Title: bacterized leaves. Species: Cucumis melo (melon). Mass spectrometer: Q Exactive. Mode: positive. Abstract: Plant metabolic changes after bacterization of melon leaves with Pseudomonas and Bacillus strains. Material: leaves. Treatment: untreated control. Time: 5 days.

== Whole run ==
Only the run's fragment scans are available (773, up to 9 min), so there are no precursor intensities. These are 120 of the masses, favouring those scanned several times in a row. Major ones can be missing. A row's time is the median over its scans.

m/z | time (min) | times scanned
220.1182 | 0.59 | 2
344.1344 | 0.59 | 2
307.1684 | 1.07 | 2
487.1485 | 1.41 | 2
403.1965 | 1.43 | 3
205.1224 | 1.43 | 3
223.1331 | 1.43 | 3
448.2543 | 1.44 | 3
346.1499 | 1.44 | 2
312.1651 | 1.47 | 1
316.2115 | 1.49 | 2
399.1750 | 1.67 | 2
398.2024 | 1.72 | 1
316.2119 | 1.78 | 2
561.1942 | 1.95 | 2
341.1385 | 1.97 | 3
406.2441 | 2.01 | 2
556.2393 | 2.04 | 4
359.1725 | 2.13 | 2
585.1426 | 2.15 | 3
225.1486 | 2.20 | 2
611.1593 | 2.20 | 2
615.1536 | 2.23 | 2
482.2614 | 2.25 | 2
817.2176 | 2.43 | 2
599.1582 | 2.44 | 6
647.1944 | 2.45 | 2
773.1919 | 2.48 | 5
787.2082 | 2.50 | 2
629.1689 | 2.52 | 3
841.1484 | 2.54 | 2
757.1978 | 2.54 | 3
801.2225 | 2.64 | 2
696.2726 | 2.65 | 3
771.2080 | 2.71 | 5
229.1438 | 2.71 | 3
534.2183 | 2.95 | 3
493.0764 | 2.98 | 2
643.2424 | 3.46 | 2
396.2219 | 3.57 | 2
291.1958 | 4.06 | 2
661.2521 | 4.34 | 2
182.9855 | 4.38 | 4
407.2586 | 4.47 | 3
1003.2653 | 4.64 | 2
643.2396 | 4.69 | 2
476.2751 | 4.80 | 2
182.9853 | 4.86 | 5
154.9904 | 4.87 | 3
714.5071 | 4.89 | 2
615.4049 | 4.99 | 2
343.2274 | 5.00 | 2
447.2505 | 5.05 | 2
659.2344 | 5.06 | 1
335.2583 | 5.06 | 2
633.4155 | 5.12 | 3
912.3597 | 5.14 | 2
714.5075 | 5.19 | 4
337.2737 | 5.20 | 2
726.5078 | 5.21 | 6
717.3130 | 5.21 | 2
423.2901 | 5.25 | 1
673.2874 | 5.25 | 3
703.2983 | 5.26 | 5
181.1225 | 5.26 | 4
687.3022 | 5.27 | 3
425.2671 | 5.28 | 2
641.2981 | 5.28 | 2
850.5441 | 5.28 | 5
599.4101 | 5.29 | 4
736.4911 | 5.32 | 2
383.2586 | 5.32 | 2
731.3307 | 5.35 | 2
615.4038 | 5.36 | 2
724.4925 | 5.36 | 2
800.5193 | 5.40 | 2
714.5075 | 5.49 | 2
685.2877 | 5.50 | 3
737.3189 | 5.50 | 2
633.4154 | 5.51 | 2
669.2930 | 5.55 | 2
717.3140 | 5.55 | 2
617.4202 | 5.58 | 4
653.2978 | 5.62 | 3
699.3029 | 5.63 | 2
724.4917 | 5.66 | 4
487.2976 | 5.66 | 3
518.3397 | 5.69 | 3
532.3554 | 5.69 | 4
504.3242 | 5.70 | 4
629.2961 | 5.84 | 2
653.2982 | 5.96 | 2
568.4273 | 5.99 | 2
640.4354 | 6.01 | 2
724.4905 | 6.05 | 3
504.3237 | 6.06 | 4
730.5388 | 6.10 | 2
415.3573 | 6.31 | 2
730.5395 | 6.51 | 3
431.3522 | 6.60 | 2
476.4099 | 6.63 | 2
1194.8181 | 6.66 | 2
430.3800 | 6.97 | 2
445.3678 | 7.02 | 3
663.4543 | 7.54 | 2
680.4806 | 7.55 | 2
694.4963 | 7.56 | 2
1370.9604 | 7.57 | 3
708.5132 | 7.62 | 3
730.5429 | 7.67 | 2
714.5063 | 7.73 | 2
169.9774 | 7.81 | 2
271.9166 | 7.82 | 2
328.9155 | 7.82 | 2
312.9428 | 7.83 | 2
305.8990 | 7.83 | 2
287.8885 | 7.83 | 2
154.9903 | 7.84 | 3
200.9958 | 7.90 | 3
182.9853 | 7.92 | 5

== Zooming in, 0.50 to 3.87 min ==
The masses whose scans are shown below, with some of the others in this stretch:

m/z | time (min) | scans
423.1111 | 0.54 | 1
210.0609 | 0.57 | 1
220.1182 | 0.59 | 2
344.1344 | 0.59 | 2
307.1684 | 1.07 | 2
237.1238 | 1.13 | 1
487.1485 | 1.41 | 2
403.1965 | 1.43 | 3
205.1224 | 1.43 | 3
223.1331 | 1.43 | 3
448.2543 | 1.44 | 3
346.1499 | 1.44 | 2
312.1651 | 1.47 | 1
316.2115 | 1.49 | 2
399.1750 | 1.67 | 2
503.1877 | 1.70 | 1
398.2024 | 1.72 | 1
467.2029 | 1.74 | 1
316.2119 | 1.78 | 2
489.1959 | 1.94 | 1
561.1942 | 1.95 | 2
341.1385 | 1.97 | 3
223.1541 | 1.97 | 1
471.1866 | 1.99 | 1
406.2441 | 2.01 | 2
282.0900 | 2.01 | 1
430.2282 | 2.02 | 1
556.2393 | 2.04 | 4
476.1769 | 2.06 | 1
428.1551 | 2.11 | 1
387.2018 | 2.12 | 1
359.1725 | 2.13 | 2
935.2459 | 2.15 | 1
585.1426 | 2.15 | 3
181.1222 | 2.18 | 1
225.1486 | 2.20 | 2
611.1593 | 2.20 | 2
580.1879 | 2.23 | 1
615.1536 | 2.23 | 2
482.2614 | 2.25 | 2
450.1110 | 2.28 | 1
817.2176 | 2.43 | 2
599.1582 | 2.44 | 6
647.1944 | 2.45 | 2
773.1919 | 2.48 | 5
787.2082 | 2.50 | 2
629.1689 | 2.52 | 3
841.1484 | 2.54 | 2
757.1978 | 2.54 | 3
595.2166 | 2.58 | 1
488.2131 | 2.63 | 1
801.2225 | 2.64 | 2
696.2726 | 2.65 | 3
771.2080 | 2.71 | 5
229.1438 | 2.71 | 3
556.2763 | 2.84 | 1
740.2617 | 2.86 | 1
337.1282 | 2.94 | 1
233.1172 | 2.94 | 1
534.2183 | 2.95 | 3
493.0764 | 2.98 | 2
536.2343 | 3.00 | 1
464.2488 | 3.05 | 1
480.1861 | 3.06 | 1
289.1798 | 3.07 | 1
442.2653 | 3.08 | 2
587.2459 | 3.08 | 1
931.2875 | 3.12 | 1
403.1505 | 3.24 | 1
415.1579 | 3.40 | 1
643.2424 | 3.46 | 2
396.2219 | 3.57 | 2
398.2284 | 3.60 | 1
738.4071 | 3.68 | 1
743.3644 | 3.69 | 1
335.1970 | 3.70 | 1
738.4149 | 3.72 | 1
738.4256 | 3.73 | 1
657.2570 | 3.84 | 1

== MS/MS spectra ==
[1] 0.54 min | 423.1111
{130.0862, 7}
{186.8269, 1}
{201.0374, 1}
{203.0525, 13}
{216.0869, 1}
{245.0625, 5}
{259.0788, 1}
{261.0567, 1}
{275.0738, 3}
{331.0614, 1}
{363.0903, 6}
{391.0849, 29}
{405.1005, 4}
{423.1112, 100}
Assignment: C14H24NaO13+; most likely C14H24O13 as [M+Na]+. No structure assigned. (p = 0.94).
Peak formulas, by exact mass: 203.0525 = C6H12NaO6+ | 245.0625 = C8H14NaO7+ (C6H10O6 lost) | 275.0738 = C9H16NaO8+ (C5H8O5 lost) | 363.0903 = C12H20NaO11+ (C2H4O2 lost) | 391.0849 = C13H20NaO12+ (CH4O lost) | 405.1005 = C14H22NaO12+ (H2O lost) | 423.1112 = C14H24NaO13+ (precursor)

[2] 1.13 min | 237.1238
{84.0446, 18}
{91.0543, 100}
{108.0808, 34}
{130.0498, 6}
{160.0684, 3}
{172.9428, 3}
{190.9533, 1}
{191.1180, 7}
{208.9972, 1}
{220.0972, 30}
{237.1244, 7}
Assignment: C12H17N2O3+; most likely C12H16N2O3 as [M+H]+. No structure assigned. (p = 0.99). Likely class: Carboxylic acids and derivatives.
Peak formulas, by exact mass: 84.0446 = C4H6NO+ (C8H11NO2 lost) | 91.0543 = C7H7+ (C5H10N2O3 lost) | 108.0808 = C7H10N+ (C5H7NO3 lost) | 130.0498 = C5H8NO3+ (C7H9N lost) | 191.1180 = C11H15N2O+ (CH2O2 lost) | 220.0972 = C12H14NO3+ (NH3 lost) | 237.1244 = C12H17N2O3+ (precursor)
Possible structures for C12H16N2O3 [M+H]+ (probability): 2-amino-5-(benzylamino)-5-oxopentanoic acid, NC(CCC(=O)NCc1ccccc1)C(=O)O (in silico), p=0.22 | other, p=0.78

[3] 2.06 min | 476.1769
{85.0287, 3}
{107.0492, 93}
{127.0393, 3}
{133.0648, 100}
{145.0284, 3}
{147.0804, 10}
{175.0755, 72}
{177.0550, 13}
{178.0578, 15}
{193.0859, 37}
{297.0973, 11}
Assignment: C20H30NO12+; most likely C20H26O12 as [M+NH4]+. No structure assigned. (p = 0.70).
Peak formulas, by exact mass: 107.0492 = C7H7O+ | 133.0648 = C9H9O+ | 147.0804 = C10H11O+ | 175.0755 = C11H11O2+ | 177.0550 = C10H9O3+ | 193.0859 = C11H13O3+ | 297.0973 = C14H17O7+ (C6H13NO5 lost)

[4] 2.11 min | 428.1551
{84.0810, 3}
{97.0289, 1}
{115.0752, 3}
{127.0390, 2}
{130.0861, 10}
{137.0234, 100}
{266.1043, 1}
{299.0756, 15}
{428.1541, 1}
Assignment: Ion formula C19H26NO10+; adduct and structure open. (p = 0.98).
Peak formulas, by exact mass: 130.0861 = C6H12NO2+ | 137.0234 = C7H5O3+ | 299.0756 = C13H15O8+ (C6H11NO2 lost) | 428.1541 = C19H26NO10+ (precursor)

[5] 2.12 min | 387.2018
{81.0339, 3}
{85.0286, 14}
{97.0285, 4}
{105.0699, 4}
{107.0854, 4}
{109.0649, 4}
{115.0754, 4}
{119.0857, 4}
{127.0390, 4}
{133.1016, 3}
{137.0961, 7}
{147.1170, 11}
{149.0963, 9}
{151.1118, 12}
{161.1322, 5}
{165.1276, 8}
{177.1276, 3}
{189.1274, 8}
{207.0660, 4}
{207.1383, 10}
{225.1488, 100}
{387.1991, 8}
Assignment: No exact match. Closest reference: Megastigm-5-en-4-one 9-glucoside, CC1=C(CCC(C)OC2OC(CO)C(O)C(O)C2O)C(C)(C)CCC1=O ([M+H]+ 373.2221), shifted by +13.9793 (+O -H2). Formula C19H30O8, [M+H]+. The scaffold is a hypothesis.
Peak formulas, by exact mass: 81.0339 = C5H5O+ | 85.0286 = C4H5O2+ | 97.0285 = C5H5O2+ | 105.0699 = C8H9+ | 107.0854 = C8H11+ | 109.0649 = C7H9O+ | 119.0857 = C9H11+ | 127.0390 = C6H7O3+ | 133.1016 = C10H13+ | 137.0961 = C9H13O+ | 147.1170 = C11H15+ | 149.0963 = C10H13O+ | 165.1276 = C11H17O+ | 189.1274 = C13H17O+ (C6H14O7 lost) | 207.1383 = C13H19O2+ (C6H12O6 lost) | 225.1488 = C13H21O3+ (C6H10O5 lost) | 387.1991 = C19H31O8+ (precursor)

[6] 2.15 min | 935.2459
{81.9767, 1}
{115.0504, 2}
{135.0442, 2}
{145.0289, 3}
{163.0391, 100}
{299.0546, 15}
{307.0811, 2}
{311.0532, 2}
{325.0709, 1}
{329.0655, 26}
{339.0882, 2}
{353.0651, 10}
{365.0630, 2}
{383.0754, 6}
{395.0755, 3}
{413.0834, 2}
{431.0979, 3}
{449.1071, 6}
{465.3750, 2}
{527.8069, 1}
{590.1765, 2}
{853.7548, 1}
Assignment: Ion formula C42H47O24+; adduct and structure open. (p = 1.00). Likely class: Flavonoids.
Peak formulas, by exact mass: 163.0391 = C9H7O3+ | 299.0546 = C16H11O6+ | 329.0655 = C17H13O7+ | 353.0651 = C19H13O7+ | 383.0754 = C20H15O8+ | 449.1071 = C21H21O11+

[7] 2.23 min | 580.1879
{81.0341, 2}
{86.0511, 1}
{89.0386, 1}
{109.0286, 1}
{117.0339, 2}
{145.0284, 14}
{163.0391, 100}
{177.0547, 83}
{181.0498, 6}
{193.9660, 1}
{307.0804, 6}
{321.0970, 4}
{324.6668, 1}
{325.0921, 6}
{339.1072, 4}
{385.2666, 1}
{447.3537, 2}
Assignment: Tentative composition C23H34NO16+. This ion alone may not settle the call. (p = 0.84).
Peak formulas, by exact mass: 145.0284 = C9H5O2+ | 163.0391 = C9H7O3+ | 177.0547 = C10H9O3+ | 181.0498 = C9H9O4+ | 307.0804 = C15H15O7+ | 321.0970 = C16H17O7+ | 325.0921 = C15H17O8+ | 339.1072 = C16H19O8+

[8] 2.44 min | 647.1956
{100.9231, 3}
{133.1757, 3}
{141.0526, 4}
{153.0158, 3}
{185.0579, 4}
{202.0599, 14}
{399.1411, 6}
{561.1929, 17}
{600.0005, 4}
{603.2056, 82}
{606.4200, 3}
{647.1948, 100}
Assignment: C29H36NaO15+; most likely C29H36O15 as [M+Na]+. No structure assigned. (p = 0.91).
Peak formulas, by exact mass: 141.0526 = C5H10NaO3+ | 185.0579 = C10H10NaO2+ | 202.0599 = C10H11NaO3+• | 399.1411 = C20H24NaO7+ | 561.1929 = C26H34NaO12+ (C3H2O3 lost) | 603.2056 = C28H36NaO13+ (CO2 lost) | 647.1948 = C29H36NaO15+ (precursor)
Possible structures for C29H36O15 [M+Na]+ (probability): COc1cc(C=CCO)ccc1OC(CO)C(O)c1ccc(OC2OC(COC(=O)CC(=O)O)C(O)C(O)C2O)c(OC)c1 (in silico), p=0.15 | other, p=0.85

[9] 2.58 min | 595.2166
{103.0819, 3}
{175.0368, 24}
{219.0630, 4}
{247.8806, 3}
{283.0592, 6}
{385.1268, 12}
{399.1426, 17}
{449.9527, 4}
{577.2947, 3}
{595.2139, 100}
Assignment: C30H36NaO11+; most likely C30H36O11 as [M+Na]+. No structure assigned. (p = 0.95).
Peak formulas, by exact mass: 175.0368 = C8H8NaO3+ | 219.0630 = C10H12NaO4+ | 283.0592 = C16H11O5+ | 595.2139 = C30H36NaO11+ (precursor)
Possible structures for C30H36O11 [M+Na]+ (probability): COc1cc(C(O)C(CO)Oc2ccc(C(O)C(CO)Oc3ccc(C=CCO)cc3OC)cc2OC)ccc1O (in silico), p=0.13 | COc1cc(C(O)C(CO)Oc2c(OC)cc(C3Oc4c(O)cc(CCCO)cc4C3CO)cc2OC)ccc1O (in silico), p=0.06 | COc1cc(C(O)C(CO)Oc2ccc(C3OC(c4ccc(O)c(OC)c4)C(CO)C3CO)cc2OC)ccc1O, p=0.03 | COc1ccc(C(O)C(CO)Oc2c(OC)cc(C3Oc4c(O)cc(CCCO)cc4C3CO)cc2OC)cc1O, p=0.03 | other, p=0.75

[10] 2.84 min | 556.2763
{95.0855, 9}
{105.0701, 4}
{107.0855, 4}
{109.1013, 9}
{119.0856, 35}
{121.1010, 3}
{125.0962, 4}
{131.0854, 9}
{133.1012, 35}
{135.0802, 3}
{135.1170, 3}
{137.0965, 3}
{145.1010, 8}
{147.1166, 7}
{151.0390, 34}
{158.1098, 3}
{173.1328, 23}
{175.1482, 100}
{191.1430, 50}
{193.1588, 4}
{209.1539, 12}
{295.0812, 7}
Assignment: C27H42NO11+; most likely C27H38O11 as [M+NH4]+. No structure assigned. (p = 0.97). Likely class: Tannins.
Peak formulas, by exact mass: 95.0855 = C7H11+ | 105.0701 = C8H9+ | 109.1013 = C8H13+ | 119.0856 = C9H11+ | 131.0854 = C10H11+ | 133.1012 = C10H13+ | 145.1010 = C11H13+ | 147.1166 = C11H15+ | 151.0390 = C8H7O3+ | 173.1328 = C13H17+ | 175.1482 = C13H19+ | 191.1430 = C13H19O+ | 193.1588 = C13H21O+ | 209.1539 = C13H21O2+ | 295.0812 = C14H15O7+

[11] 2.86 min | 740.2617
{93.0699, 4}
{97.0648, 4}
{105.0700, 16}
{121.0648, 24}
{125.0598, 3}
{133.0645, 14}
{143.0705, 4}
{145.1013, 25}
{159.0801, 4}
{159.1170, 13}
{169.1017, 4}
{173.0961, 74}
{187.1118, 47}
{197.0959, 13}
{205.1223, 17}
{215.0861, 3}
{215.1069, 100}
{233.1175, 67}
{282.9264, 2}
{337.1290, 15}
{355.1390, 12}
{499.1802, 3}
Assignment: Ion C30H46NO20+; neutral C30H42O20, RDBE 10; structure open.
Peak formulas, by exact mass: 93.0699 = C7H9+ | 105.0700 = C8H9+ | 121.0648 = C8H9O+ | 133.0645 = C9H9O+ | 145.1013 = C11H13+ | 159.1170 = C12H15+ | 173.0961 = C12H13O+ | 187.1118 = C13H15O+ | 197.0959 = C14H13O+ | 205.1223 = C13H17O2+ | 215.1069 = C14H15O2+ | 233.1175 = C14H17O3+ | 337.1290 = C17H21O7+ | 355.1390 = C17H23O8+

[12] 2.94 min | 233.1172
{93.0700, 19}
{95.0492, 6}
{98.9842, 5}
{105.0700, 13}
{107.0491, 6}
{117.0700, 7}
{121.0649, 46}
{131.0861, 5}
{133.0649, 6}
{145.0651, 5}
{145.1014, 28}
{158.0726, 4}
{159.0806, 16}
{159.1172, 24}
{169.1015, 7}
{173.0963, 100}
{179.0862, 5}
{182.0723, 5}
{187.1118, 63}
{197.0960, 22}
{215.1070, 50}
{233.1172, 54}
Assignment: Ion formula C14H17O3+; adduct and structure open. (p = 1.00).
Peak formulas, by exact mass: 93.0700 = C7H9+ (C7H8O3 lost) | 95.0492 = C6H7O+ (C8H10O2 lost) | 105.0700 = C8H9+ (C6H8O3 lost) | 107.0491 = C7H7O+ (C7H10O2 lost) | 117.0700 = C9H9+ (C5H8O3 lost) | 121.0649 = C8H9O+ (C6H8O2 lost) | 131.0861 = C10H11+ (C4H6O3 lost) | 133.0649 = C9H9O+ (C5H8O2 lost) | 145.0651 = C10H9O+ (C4H8O2 lost) | 145.1014 = C11H13+ (C3H4O3 lost) | 159.0806 = C11H11O+ (C3H6O2 lost) | 159.1172 = C12H15+ (C2H2O3 lost) | 169.1015 = C13H13+ (CH2O2 + H2O lost) | 173.0963 = C12H13O+ (C2H4O2 lost) | 179.0862 = C14H11+ (3 H2O lost) | 187.1118 = C13H15O+ (CH2O2 lost) | 197.0960 = C14H13O+ (2 H2O lost) | 215.1070 = C14H15O2+ (H2O lost) | 233.1172 = C14H17O3+ (precursor)

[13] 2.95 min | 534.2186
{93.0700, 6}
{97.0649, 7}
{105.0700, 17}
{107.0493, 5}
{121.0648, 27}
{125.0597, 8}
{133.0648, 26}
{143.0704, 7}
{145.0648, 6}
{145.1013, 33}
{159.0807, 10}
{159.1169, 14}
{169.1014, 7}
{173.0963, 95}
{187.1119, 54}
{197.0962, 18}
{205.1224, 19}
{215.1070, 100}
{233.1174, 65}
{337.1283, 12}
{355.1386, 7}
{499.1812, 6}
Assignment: C23H36NO13+; most likely C23H32O13 as [M+NH4]+. No structure assigned. (p = 1.00).
Peak formulas, by exact mass: 93.0700 = C7H9+ | 97.0649 = C6H9O+ | 105.0700 = C8H9+ | 107.0493 = C7H7O+ | 121.0648 = C8H9O+ | 125.0597 = C7H9O2+ | 133.0648 = C9H9O+ | 143.0704 = C7H11O3+ | 145.0648 = C10H9O+ | 145.1013 = C11H13+ | 159.0807 = C11H11O+ | 159.1169 = C12H15+ | 169.1014 = C13H13+ | 173.0963 = C12H13O+ | 187.1119 = C13H15O+ | 197.0962 = C14H13O+ | 205.1224 = C13H17O2+ | 215.1070 = C14H15O2+ | 233.1174 = C14H17O3+ | 337.1283 = C17H21O7+ (C6H15NO6 lost) | 355.1386 = C17H23O8+ (C6H13NO5 lost) | 499.1812 = C23H31O12+ (H2O + NH3 lost)

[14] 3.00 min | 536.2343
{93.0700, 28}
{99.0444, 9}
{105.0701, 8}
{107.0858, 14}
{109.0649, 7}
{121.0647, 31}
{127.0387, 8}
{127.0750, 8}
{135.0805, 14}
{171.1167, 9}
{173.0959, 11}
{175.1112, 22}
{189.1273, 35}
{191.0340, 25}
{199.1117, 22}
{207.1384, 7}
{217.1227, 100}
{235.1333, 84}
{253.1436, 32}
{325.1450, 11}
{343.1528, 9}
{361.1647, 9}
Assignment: C23H38NO13+; most likely C23H34O13 as [M+NH4]+. No structure assigned. (p = 0.97).
Peak formulas, by exact mass: 93.0700 = C7H9+ | 99.0444 = C5H7O2+ | 105.0701 = C8H9+ | 107.0858 = C8H11+ | 109.0649 = C7H9O+ | 121.0647 = C8H9O+ | 127.0387 = C6H7O3+ | 127.0750 = C7H11O2+ | 135.0805 = C9H11O+ | 171.1167 = C13H15+ | 173.0959 = C12H13O+ | 175.1112 = C12H15O+ | 189.1273 = C13H17O+ | 191.0340 = C10H7O4+ | 199.1117 = C14H15O+ | 207.1384 = C13H19O2+ | 217.1227 = C14H17O2+ | 235.1333 = C14H19O3+ | 253.1436 = C14H21O4+ | 325.1450 = C20H21O4+ | 343.1528 = C20H23O5+ | 361.1647 = C20H25O6+

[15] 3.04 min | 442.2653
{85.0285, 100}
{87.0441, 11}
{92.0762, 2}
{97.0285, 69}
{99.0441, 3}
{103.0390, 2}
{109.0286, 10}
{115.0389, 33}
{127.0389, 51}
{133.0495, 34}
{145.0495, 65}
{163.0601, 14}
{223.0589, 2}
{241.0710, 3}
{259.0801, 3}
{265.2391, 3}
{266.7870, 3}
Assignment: [M+NH4]+, C19H36O10, CCCCCCCCOC1OC(COC2OCC(O)C(O)C2O)C(O)C(O)C1O, 2-octoxy-6-[[(2S,3R,4S,5R)-3,4,5-trihydroxyoxan-2-yl]oxymethyl]oxane-3,4,5-triol [level 2] No standard was run, so an isomer is possible. (Lipids and lipid-like molecules / Fatty Acyls).
Peak formulas, by exact mass: 85.0285 = C4H5O2+ | 87.0441 = C4H7O2+ | 97.0285 = C5H5O2+ | 99.0441 = C5H7O2+ | 103.0390 = C4H7O3+ | 109.0286 = C6H5O2+ | 115.0389 = C5H7O3+ | 127.0389 = C6H7O3+ | 133.0495 = C5H9O4+ | 145.0495 = C6H9O4+ | 163.0601 = C6H11O5+ | 241.0710 = C11H13O6+

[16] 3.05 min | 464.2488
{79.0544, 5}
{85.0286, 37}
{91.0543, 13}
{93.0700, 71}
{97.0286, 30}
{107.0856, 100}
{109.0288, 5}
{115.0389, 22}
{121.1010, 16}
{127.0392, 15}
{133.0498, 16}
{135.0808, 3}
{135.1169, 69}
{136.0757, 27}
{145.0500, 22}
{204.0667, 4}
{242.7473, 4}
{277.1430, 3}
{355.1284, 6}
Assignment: Ion formula C21H38NO10+; adduct and structure open. (p = 1.00). Likely class: Prenol lipids.
Peak formulas, by exact mass: 79.0544 = C6H7+ | 85.0286 = C4H5O2+ | 91.0543 = C7H7+ | 93.0700 = C7H9+ | 97.0286 = C5H5O2+ | 107.0856 = C8H11+ | 109.0288 = C6H5O2+ | 115.0389 = C5H7O3+ | 121.1010 = C9H13+ | 127.0392 = C6H7O3+ | 133.0498 = C5H9O4+ | 135.1169 = C10H15+ | 145.0500 = C6H9O4+

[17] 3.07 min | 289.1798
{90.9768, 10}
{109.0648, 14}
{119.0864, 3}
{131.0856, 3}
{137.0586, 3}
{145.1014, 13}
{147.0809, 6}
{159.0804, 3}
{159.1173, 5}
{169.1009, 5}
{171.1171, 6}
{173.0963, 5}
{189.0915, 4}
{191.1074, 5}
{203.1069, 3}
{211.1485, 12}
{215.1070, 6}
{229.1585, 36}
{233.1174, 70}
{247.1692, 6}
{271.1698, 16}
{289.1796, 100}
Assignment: Ion formula C18H25O3+; adduct and structure open. (p = 0.99).
Peak formulas, by exact mass: 109.0648 = C7H9O+ (C11H16O2 lost) | 119.0864 = C9H11+ (C9H14O3 lost) | 131.0856 = C10H11+ (C8H14O3 lost) | 145.1014 = C11H13+ (C7H12O3 lost) | 147.0809 = C10H11O+ (C8H14O2 lost) | 159.0804 = C11H11O+ (C7H14O2 lost) | 159.1173 = C12H15+ (C6H10O3 lost) | 169.1009 = C13H13+ (C5H12O3 lost) | 171.1171 = C13H15+ (C5H10O3 lost) | 173.0963 = C12H13O+ (C6H12O2 lost) | 189.0915 = C12H13O2+ (C6H12O lost) | 191.1074 = C12H15O2+ (C6H10O lost) | 203.1069 = C13H15O2+ (C5H10O lost) | 211.1485 = C16H19+ (C2H6O3 lost) | 215.1070 = C14H15O2+ (C4H10O lost) | 229.1585 = C16H21O+ (C2H4O2 lost) | 233.1174 = C14H17O3+ (C4H8 lost) | 247.1692 = C16H23O2+ (C2H2O lost) | 271.1698 = C18H23O2+ (H2O lost) | 289.1796 = C18H25O3+ (precursor)

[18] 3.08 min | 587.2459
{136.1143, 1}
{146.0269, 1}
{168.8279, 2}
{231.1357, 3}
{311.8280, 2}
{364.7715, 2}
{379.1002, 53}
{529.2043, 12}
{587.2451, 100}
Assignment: C29H40NaO11+; most likely C29H40O11 as [M+Na]+. No structure assigned. (p = 0.99).
Peak formulas, by exact mass: 231.1357 = C13H20NaO2+ | 379.1002 = C16H20NaO9+ | 529.2043 = C26H34NaO10+ (C3H6O lost) | 587.2451 = C29H40NaO11+ (precursor)

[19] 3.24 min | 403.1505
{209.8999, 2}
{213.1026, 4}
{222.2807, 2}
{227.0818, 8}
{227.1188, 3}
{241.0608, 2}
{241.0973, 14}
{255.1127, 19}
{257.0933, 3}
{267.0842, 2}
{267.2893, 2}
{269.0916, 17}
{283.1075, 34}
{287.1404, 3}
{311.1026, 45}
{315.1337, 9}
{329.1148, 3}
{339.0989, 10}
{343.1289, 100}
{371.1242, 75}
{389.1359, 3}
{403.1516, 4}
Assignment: C20H23N2O7+; most likely C20H22N2O7 as [M+H]+. No structure assigned. (p = 0.92).
Peak formulas, by exact mass: 213.1026 = C13H13N2O+ (C7H10O6 lost) | 227.0818 = C13H11N2O2+ (C7H12O5 lost) | 241.0973 = C14H13N2O2+ (C6H10O5 lost) | 255.1127 = C15H15N2O2+ (C5H8O5 lost) | 269.0916 = C15H13N2O3+ (C5H10O4 lost) | 283.1075 = C16H15N2O3+ (C4H8O4 lost) | 311.1026 = C17H15N2O4+ (C3H8O3 lost) | 315.1337 = C17H19N2O4+ (C3H4O3 lost) | 339.0989 = C18H15N2O5+ | 343.1289 = C18H19N2O5+ (C2H4O2 lost) | 371.1242 = C19H19N2O6+ (CH4O lost) | 403.1516 = C20H23N2O7+ (precursor)

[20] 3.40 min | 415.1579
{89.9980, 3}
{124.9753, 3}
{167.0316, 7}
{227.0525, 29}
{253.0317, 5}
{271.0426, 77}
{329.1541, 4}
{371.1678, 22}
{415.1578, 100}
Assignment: C17H28NaO10+; most likely C17H28O10 as [M+Na]+. No structure assigned. (p = 0.94).
Peak formulas, by exact mass: 167.0316 = C6H8NaO4+ | 227.0525 = C8H12NaO6+ (C9H16O4 lost) | 253.0317 = C9H10NaO7+ (C8H18O3 lost) | 271.0426 = C9H12NaO8+ (C8H16O2 lost) | 371.1678 = C16H28NaO8+ (CO2 lost) | 415.1578 = C17H28NaO10+ (precursor)
Possible structures for C17H28O10 [M+Na]+ (probability): CCCCCCCC(=O)OC1OC(COC(=O)CC(=O)O)C(O)C(O)C1O (in silico), p=0.19 | other, p=0.81

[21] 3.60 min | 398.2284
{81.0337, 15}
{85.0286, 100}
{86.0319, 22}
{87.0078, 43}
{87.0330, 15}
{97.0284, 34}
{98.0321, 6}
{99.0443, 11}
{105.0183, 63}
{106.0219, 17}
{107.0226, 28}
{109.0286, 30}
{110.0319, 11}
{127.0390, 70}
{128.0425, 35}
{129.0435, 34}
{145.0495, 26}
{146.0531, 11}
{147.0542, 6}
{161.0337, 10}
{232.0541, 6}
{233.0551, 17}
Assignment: By mass alone: 127.0390 C6H7O3+, 109.0286 C6H5O2+, 105.0183 C3H5O4+, 99.0443 C5H7O2+, 97.0284 C5H5O2+, 87.0078 C3H3O3+, 85.0286 C4H5O2+, 81.0337 C5H5O+. Tentative formulas, best first: C19H32N3O6+ 0.10.

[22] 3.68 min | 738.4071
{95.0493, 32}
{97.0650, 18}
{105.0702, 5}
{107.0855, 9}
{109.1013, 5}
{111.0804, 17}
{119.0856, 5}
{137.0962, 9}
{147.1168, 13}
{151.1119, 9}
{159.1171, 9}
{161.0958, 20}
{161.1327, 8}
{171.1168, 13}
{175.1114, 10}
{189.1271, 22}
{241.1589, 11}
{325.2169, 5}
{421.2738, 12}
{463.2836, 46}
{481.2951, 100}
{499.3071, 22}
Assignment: [M+NH4]+ of C38H56O13. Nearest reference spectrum Cucurbitacin B 2-O-beta-D-glucoside, CC(=O)OC(C)(C)C=CC(=O)C(C)(O)C1C(O)CC2(C)C3CC=C4C(CC(OC5OC(CO)C(O)C(O)C5O)C(=O)C4(C)C)C3(C)C(=O)CC12C; the fit is partial, so an isomer is as likely. Class: Lipids and lipid-like molecules / Steroids and steroid derivatives.
Peak formulas, by exact mass: 95.0493 = C6H7O+ | 97.0650 = C6H9O+ | 105.0702 = C8H9+ | 107.0855 = C8H11+ | 109.1013 = C8H13+ | 111.0804 = C7H11O+ | 119.0856 = C9H11+ | 137.0962 = C9H13O+ | 147.1168 = C11H15+ | 159.1171 = C12H15+ | 161.0958 = C11H13O+ | 161.1327 = C12H17+ | 171.1168 = C13H15+ | 175.1114 = C12H15O+ | 189.1271 = C13H17O+ | 241.1589 = C17H21O+ | 325.2169 = C22H29O2+ | 421.2738 = C28H37O3+ | 481.2951 = C30H41O5+ | 499.3071 = C30H43O6+

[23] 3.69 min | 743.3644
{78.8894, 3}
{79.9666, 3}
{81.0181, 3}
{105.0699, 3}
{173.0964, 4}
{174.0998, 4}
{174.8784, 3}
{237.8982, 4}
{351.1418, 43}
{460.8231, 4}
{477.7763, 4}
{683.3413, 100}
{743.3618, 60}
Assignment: Appears at about the same time as scan 22, and the two masses fit one molecule, C38H56O13, as [M+NH4]+ there and [M+Na]+ here. Tentatively Cucurbitacin B 2-O-beta-D-glucoside, CC(=O)OC(C)(C)C=CC(=O)C(C)(O)C1C(O)CC2(C)C3CC=C4C(CC(OC5OC(CO)C(O)C(O)C5O)C(=O)C4(C)C)C3(C)C(=O)CC12C or a related isomer (C38H56O13, [M+Na]+). (p = 0.57). Likely class: Steroids and steroid derivatives.
Peak formulas, by exact mass: 351.1418 = C16H24NaO7+ | 683.3413 = C36H52NaO11+ (C2H4O2 lost) | 743.3618 = C38H56NaO13+ (precursor)

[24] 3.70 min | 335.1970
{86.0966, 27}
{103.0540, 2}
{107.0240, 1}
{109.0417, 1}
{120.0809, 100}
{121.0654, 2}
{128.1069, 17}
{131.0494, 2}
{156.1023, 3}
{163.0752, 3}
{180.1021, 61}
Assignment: Tentatively COC(=O)C(Cc1ccccc1)NC(=O)C(CC(C)C)NC(C)=O or a related isomer (C18H26N2O4, [M+H]+). (p = 0.63). Likely class: Carboxylic acids and derivatives.
Peak formulas, by exact mass: 86.0966 = C5H12N+ | 120.0809 = C8H10N+ | 128.1069 = C7H14NO+ | 180.1021 = C10H14NO2+ (C8H13NO2 lost)

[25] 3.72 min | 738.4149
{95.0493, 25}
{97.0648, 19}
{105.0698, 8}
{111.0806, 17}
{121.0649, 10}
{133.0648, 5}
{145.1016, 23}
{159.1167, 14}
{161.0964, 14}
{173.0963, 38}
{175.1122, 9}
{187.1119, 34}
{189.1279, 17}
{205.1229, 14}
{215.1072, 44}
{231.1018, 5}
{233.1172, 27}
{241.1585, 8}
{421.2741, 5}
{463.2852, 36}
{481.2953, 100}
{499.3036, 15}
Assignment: By mass alone: 159.1167 C12H15+, 145.1016 C11H13+, 121.0649 C8H9O+, 111.0806 C7H11O+, 105.0698 C8H9+, 97.0648 C6H9O+, 95.0493 C6H7O+.

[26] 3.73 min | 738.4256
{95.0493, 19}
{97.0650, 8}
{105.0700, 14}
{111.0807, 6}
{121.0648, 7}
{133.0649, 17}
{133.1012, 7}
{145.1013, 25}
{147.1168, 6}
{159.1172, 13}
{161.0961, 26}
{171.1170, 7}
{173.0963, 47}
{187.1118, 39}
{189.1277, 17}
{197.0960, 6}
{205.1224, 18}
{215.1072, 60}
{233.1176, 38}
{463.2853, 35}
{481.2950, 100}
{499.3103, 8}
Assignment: By mass alone: 171.1170 C13H15+, 159.1172 C12H15+, 147.1168 C11H15+, 145.1013 C11H13+, 133.1012 C10H13+, 121.0648 C8H9O+, 111.0807 C7H11O+, 105.0700 C8H9+, 97.0650 C6H9O+, 95.0493 C6H7O+.

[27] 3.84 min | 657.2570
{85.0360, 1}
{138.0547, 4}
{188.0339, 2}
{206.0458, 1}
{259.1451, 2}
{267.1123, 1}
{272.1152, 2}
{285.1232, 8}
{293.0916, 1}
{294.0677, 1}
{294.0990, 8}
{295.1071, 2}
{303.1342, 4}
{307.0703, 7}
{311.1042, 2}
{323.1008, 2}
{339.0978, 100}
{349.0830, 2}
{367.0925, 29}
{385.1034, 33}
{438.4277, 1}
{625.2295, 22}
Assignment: Tentative composition C35H37N4O9+. (p = 0.77). Likely class: Tetrapyrroles and derivatives.
Peak formulas, by exact mass: 138.0547 = C7H8NO2+ | 285.1232 = C16H17N2O3+ | 303.1342 = C16H19N2O4+ | 307.0703 = C17H11N2O4+ | 339.0978 = C18H15N2O5+ | 367.0925 = C19H15N2O6+ | 385.1034 = C19H17N2O7+ | 625.2295 = C34H33N4O8+ (CH4O lost)

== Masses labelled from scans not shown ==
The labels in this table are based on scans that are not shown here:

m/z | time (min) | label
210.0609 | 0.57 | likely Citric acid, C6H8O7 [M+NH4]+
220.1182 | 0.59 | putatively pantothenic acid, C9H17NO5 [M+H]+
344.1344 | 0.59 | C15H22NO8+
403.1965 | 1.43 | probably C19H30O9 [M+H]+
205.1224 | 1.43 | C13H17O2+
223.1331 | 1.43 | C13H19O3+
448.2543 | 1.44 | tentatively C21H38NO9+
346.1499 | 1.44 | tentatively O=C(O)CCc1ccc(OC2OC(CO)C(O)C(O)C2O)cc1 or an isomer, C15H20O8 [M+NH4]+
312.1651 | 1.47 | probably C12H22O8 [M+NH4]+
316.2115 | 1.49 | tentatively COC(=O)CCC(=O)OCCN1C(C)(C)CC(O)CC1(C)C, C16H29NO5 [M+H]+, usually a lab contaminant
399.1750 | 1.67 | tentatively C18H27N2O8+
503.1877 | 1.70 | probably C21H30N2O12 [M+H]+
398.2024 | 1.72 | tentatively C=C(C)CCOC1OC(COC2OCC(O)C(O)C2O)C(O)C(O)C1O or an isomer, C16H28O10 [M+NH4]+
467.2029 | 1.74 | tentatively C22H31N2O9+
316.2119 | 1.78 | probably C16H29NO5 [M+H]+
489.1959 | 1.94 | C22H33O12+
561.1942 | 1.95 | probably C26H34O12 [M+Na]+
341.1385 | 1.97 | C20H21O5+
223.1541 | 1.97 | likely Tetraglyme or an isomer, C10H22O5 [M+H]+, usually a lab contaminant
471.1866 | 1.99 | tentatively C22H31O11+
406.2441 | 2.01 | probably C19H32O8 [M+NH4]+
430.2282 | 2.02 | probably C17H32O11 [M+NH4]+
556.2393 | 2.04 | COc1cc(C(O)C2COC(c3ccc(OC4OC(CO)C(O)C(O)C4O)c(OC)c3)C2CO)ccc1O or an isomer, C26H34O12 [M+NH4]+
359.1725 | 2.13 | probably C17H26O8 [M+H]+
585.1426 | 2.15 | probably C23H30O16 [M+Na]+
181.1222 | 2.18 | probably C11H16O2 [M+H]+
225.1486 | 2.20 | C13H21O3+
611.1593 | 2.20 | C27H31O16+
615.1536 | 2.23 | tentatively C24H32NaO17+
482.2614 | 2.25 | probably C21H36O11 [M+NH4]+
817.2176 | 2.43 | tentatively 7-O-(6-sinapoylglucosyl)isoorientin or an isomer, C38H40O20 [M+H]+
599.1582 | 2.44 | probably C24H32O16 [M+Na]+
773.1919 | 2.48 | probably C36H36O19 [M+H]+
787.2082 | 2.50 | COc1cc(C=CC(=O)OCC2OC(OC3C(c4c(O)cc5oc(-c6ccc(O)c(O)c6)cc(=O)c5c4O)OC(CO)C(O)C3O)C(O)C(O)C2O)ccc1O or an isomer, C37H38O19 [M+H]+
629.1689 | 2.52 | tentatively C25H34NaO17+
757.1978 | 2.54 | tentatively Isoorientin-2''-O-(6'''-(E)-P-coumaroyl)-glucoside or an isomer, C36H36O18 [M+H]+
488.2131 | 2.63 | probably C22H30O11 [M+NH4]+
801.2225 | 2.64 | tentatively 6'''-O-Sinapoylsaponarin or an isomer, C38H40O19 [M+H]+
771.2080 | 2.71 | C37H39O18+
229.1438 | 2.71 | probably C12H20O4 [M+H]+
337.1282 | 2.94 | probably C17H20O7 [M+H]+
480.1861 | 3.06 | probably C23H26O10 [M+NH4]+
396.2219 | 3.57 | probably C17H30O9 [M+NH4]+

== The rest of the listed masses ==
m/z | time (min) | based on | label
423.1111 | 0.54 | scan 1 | probably C14H24O13 [M+Na]+
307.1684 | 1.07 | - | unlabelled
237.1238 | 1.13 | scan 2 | probably C12H16N2O3 [M+H]+
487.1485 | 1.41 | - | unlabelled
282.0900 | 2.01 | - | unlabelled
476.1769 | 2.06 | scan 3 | probably C20H26O12 [M+NH4]+
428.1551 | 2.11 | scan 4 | C19H26NO10+
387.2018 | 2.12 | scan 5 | probably C19H30O8 [M+H]+
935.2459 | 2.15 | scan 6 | C42H47O24+
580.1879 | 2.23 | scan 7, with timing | probably [M+NH4]+ of the molecule that gives 585.1426 (C23H30O16)
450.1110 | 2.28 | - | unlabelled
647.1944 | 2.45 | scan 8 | probably C29H36O15 [M+Na]+
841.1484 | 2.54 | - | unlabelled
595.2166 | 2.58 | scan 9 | probably C30H36O11 [M+Na]+
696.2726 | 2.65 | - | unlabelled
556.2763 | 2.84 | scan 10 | probably C27H38O11 [M+NH4]+
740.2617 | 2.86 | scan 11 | C30H46NO20+
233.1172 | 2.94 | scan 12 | C14H17O3+
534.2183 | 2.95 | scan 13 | probably C23H32O13 [M+NH4]+
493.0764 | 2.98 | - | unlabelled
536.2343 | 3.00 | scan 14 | probably C23H34O13 [M+NH4]+
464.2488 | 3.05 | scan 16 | C21H38NO10+
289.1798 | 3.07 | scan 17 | C18H25O3+
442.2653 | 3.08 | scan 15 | putatively 2-octoxy-6-[[(2S,3R,4S,5R)-3,4,5-trihydroxyoxan-2-yl]oxymethyl]oxane-3,4,5-triol or an isomer, C19H36O10 [M+NH4]+
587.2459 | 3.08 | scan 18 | probably C29H40O11 [M+Na]+
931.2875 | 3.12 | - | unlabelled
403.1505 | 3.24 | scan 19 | probably C20H22N2O7 [M+H]+
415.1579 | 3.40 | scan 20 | probably C17H28O10 [M+Na]+
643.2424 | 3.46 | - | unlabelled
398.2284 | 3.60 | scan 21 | unlabelled
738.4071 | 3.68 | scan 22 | tentatively Cucurbitacin B 2-O-beta-D-glucoside or an isomer, C38H56O13 [M+NH4]+
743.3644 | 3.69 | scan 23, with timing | probably [M+Na]+ of the molecule that gives 738.4071 (tentatively Cucurbitacin B 2-O-beta-D-glucoside or an isomer)
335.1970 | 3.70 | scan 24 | tentatively COC(=O)C(Cc1ccccc1)NC(=O)C(CC(C)C)NC(C)=O or an isomer, C18H26N2O4 [M+H]+
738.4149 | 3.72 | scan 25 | unlabelled
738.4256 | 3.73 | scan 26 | unlabelled
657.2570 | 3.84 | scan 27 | tentatively C35H37N4O9+

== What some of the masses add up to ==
- At 2.15 min, 2 masses probably come from one molecule, C23H30O16: 585.1426 [M+Na]+ and 580.1879 [M+NH4]+.
- At 3.68 min, 2 masses probably come from one molecule, tentatively Cucurbitacin B 2-O-beta-D-glucoside or an isomer (C38H56O13): 738.4071 [M+NH4]+ and 743.3644 [M+Na]+.